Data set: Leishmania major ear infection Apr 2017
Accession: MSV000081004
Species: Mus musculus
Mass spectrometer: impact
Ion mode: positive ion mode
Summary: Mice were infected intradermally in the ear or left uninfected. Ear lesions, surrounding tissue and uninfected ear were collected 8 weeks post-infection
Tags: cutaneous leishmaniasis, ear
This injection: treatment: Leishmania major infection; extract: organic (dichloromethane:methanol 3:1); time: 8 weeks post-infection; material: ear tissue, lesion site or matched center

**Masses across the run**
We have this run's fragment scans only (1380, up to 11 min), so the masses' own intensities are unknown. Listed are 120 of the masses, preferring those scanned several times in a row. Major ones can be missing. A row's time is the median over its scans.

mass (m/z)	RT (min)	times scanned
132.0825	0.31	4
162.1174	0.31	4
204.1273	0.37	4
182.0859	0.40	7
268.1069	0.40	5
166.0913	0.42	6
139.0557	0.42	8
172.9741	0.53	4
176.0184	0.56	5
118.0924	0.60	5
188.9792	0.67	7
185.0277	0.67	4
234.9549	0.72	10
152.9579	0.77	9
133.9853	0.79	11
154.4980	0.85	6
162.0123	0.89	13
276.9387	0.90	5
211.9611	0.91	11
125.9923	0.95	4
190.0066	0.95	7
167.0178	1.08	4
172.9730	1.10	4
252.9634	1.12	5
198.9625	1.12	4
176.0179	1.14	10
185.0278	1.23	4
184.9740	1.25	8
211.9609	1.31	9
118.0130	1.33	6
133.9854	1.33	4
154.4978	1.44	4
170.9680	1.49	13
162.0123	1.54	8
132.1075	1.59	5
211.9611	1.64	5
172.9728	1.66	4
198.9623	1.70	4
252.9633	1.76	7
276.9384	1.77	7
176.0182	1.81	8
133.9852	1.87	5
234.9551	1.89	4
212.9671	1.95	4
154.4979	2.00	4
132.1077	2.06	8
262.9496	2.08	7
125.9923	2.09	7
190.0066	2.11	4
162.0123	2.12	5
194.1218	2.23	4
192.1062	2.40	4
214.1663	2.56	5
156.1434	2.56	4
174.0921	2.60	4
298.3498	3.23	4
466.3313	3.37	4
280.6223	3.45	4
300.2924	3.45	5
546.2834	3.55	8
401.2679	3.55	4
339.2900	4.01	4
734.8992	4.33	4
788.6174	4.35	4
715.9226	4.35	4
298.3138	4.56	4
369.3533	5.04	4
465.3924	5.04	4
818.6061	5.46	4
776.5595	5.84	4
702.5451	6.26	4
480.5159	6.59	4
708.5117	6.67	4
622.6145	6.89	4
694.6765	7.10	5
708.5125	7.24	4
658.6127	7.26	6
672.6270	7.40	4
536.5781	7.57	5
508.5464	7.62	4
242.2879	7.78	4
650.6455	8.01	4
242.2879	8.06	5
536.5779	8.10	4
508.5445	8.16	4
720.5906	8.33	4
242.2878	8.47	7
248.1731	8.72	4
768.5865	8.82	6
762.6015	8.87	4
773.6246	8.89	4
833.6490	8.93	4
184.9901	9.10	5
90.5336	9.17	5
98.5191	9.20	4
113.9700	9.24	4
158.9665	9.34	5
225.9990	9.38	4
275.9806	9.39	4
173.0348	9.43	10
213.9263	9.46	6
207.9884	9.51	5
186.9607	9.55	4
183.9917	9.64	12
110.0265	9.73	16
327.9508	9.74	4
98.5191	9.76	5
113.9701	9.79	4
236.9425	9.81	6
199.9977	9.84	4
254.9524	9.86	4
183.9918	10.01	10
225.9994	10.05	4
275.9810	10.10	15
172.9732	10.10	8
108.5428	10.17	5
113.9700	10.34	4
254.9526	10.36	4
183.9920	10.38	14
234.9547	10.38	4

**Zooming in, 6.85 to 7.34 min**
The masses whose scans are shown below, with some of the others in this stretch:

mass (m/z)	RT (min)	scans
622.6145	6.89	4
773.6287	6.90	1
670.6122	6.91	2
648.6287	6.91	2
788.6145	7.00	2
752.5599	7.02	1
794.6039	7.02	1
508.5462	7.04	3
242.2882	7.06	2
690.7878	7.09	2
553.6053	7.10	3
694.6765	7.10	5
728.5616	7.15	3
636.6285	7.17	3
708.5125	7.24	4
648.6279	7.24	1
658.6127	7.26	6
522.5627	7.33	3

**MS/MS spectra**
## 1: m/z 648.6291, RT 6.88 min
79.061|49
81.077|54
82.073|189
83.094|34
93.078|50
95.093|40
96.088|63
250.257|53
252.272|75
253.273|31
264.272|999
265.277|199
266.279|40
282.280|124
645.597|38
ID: Cer 18:1;O2/24:1, C42H81NO3, [M+H]+; ceramide by its class-specific fragments.
Assigned peaks:
252.272 = C17H34N+
264.272 = C18H34N+
282.280 = C18H36NO+

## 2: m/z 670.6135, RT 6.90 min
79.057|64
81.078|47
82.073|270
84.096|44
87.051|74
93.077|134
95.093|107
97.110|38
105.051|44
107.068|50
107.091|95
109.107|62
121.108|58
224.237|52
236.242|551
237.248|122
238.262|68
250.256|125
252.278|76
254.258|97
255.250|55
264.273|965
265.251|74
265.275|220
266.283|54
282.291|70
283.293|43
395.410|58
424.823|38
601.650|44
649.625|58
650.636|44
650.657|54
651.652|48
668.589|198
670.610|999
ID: Appears at about the same time as scan 1, and together they fit one molecule, C42H81NO3, as [M+H]+ there and [M+Na]+ here. So this ion is probably C42H81NNaO3+.

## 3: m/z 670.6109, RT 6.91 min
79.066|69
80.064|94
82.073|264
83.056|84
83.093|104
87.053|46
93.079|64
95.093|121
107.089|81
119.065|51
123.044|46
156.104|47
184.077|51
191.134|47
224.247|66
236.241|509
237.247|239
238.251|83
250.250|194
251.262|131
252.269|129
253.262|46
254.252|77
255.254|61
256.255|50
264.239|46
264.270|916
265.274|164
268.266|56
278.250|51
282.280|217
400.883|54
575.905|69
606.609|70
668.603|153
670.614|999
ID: Elutes with scan 1, and the two masses fit one molecule, C42H81NO3, as [M+H]+ there and [M+Na]+ here. [M+Na]+ of Cer 42:2;O2, C42H81NO3. This ion alone may not settle the call. (p = 0.91).
Assigned peaks:
123.044 = C7H7O2+
250.250 = C15H33NNa+
252.269 = C17H34N+
268.266 = C17H34NO+
278.250 = C18H32NO+
282.280 = C18H36NO+
670.614 = C42H81NNaO3+ (precursor)

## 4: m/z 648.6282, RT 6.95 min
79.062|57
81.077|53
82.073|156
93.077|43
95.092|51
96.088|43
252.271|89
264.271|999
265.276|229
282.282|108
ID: ceramide; Cer 18:1;O2/24:1; C42H81NO3; [M+H]+.
Assigned peaks:
252.271 = C17H34N+
264.271 = C18H34N+
282.282 = C18H36NO+

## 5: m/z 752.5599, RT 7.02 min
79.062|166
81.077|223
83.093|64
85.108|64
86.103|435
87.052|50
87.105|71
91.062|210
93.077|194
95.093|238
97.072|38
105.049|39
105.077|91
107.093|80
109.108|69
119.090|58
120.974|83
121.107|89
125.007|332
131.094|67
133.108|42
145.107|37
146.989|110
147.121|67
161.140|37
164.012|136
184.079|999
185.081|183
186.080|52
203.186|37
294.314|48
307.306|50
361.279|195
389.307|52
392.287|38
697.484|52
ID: Best ion formula, uncertain: C43H79NO7P+. A better scan would help confirm this. Much of the strong signal is not assigned to this ion.

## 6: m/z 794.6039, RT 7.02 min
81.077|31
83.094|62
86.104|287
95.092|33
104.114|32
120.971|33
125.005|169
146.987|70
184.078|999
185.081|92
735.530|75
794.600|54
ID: Probably PC O-38:5, C46H84NO7P, as [M+H]+. (p = 0.81).
Assigned peaks:
184.078 = C12H10NO+
735.530 = C43H76O7P+ (C3H9N lost)

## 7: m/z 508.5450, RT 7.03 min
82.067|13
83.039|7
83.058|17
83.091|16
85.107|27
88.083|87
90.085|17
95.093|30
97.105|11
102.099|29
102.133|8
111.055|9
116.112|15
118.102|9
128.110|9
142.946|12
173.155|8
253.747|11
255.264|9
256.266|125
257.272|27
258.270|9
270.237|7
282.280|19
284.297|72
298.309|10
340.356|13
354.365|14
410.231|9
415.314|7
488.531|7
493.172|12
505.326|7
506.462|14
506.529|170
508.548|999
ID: Best ion formula, uncertain: C34H70NO+.

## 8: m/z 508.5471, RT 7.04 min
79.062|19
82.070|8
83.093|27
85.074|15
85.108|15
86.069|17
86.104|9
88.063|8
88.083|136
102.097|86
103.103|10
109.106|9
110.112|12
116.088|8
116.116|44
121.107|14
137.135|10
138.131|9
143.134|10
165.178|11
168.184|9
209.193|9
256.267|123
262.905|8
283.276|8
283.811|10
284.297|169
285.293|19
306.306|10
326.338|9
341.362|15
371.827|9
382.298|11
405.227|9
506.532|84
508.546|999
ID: Best ion formula, uncertain: C34H70NO+. A better scan would help confirm this.

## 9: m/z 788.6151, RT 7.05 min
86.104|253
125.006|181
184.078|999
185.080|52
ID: Likely formula C44H86NO8P ([M+H]+, ion C44H87NO8P+). (p = 0.94).
Assigned peaks:
184.078 = C12H10NO+

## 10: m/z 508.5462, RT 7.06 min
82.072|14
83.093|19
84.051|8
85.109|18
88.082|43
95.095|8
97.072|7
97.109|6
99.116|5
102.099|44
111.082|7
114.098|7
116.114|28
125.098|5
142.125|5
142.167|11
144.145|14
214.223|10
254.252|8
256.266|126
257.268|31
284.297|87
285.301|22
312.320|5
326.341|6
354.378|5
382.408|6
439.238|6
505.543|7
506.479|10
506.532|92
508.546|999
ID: Likely formula C34H69NO ([M+H]+, ion C34H70NO+).

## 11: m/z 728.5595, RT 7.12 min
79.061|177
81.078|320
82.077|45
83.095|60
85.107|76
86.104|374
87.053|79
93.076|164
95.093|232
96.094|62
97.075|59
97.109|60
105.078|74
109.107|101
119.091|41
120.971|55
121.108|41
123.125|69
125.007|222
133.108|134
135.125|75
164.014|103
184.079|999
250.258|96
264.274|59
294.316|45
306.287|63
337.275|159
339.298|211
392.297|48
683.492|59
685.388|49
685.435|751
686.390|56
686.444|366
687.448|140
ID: Ion formula C41H79NO7P+; adduct and structure open. Much of the strong signal is not assigned to this ion.

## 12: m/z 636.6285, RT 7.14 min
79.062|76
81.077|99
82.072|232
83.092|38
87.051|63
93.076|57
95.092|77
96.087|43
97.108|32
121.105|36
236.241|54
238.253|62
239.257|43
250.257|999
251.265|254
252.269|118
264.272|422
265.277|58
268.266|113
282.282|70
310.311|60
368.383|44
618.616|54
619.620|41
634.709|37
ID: Lipid: Cer 41:1;O2 (C41H81NO3, [M+H]+).
Assigned peaks:
238.253 = C16H32N+
264.272 = C18H34N+
268.266 = C17H34NO+
282.282 = C18H36NO+
310.311 = C20H40NO+
618.616 = C41H80NO2+ (H2O lost)

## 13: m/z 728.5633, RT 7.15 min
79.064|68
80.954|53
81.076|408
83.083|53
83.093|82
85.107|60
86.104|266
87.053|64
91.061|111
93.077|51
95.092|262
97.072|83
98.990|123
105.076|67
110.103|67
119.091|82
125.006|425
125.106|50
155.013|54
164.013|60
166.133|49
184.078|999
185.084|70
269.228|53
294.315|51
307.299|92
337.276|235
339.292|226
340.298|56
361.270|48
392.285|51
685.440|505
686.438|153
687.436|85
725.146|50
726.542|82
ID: Ion formula C41H79NO7P+; adduct and structure open. A better scan would help confirm this. Much of the strong signal is not assigned to this ion.

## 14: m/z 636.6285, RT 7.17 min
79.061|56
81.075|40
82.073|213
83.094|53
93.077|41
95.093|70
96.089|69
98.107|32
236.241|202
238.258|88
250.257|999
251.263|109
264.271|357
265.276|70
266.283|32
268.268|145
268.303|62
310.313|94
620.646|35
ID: Best ion formula, uncertain: C41H82NO3+. A better scan would help confirm this. Much of the strong signal is not assigned to this ion.

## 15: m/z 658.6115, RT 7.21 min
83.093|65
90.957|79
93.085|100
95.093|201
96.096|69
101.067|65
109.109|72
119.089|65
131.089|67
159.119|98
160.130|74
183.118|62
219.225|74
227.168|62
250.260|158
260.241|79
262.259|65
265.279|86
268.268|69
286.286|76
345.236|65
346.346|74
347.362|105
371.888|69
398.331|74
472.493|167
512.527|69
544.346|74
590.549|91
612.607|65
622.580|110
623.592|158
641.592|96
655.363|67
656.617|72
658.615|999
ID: Best ion formula, uncertain: C41H81NNaO3+. This ion alone may not settle the call.

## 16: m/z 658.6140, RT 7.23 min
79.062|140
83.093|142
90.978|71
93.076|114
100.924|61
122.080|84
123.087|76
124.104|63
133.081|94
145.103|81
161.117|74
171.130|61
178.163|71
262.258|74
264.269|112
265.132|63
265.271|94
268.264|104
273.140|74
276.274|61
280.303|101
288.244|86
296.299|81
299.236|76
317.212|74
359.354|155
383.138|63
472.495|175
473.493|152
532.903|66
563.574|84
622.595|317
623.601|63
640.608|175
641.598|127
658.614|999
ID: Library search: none. No formula scored well. Neutral losses: H2O to 640.608, 2 H2O to 622.595.

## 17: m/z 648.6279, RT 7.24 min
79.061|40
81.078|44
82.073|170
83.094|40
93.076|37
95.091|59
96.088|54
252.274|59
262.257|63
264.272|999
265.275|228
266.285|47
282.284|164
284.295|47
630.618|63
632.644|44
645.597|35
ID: Ion formula C42H82NO3+; adduct and structure open. A better scan would help confirm this. Much of the strong signal is not assigned to this ion.

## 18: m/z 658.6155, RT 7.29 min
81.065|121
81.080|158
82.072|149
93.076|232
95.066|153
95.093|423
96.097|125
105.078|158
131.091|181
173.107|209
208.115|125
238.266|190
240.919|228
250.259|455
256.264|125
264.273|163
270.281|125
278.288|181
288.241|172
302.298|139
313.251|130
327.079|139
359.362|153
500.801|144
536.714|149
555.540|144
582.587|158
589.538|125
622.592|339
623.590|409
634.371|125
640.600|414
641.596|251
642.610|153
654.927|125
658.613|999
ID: Best ion formula, uncertain: C41H81NNaO3+. This ion alone may not settle the call.

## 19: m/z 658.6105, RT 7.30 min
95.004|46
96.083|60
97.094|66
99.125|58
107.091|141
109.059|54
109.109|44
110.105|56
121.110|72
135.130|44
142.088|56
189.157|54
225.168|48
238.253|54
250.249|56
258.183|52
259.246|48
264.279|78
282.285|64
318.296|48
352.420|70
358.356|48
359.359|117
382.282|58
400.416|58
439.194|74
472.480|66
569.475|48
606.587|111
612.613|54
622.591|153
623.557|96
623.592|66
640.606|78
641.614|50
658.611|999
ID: Best ion formula, uncertain: C43H80NO3+. A better scan would help confirm this.

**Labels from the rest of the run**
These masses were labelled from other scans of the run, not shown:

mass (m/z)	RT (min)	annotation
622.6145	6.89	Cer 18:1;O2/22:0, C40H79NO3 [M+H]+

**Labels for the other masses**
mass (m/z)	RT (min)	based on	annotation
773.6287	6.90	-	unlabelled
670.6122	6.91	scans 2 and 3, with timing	probably [M+Na]+ of the molecule that gives 648.6287 (Cer 18:1;O2/24:1)
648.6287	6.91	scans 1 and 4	Cer 18:1;O2/24:1, C42H81NO3 [M+H]+
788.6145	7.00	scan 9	probably C44H86NO8P [M+H]+
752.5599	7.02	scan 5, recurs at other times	tentatively C43H79NO7P+ (the spectrum may be mixed) (perhaps background, or a peak's tail)
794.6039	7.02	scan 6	likely PC O-38:5, C46H84NO7P [M+H]+
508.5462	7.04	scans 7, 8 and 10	probably C34H69NO [M+H]+
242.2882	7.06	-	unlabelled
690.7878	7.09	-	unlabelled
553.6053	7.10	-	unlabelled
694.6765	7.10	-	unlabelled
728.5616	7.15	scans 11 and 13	probably C41H79NO7P+ (the spectrum may be mixed)
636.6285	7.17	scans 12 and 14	Cer 41:1;O2, C41H81NO3 [M+H]+
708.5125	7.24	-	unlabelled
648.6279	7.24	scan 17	probably C42H82NO3+ (the spectrum may be mixed)
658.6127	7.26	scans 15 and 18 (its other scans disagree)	tentatively C41H81NNaO3+
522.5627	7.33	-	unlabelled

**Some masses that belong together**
- At 6.91 min, 2 masses probably come from one molecule, Cer 18:1;O2/24:1 (C42H81NO3): 648.6287 [M+H]+ and 670.6122 [M+Na]+.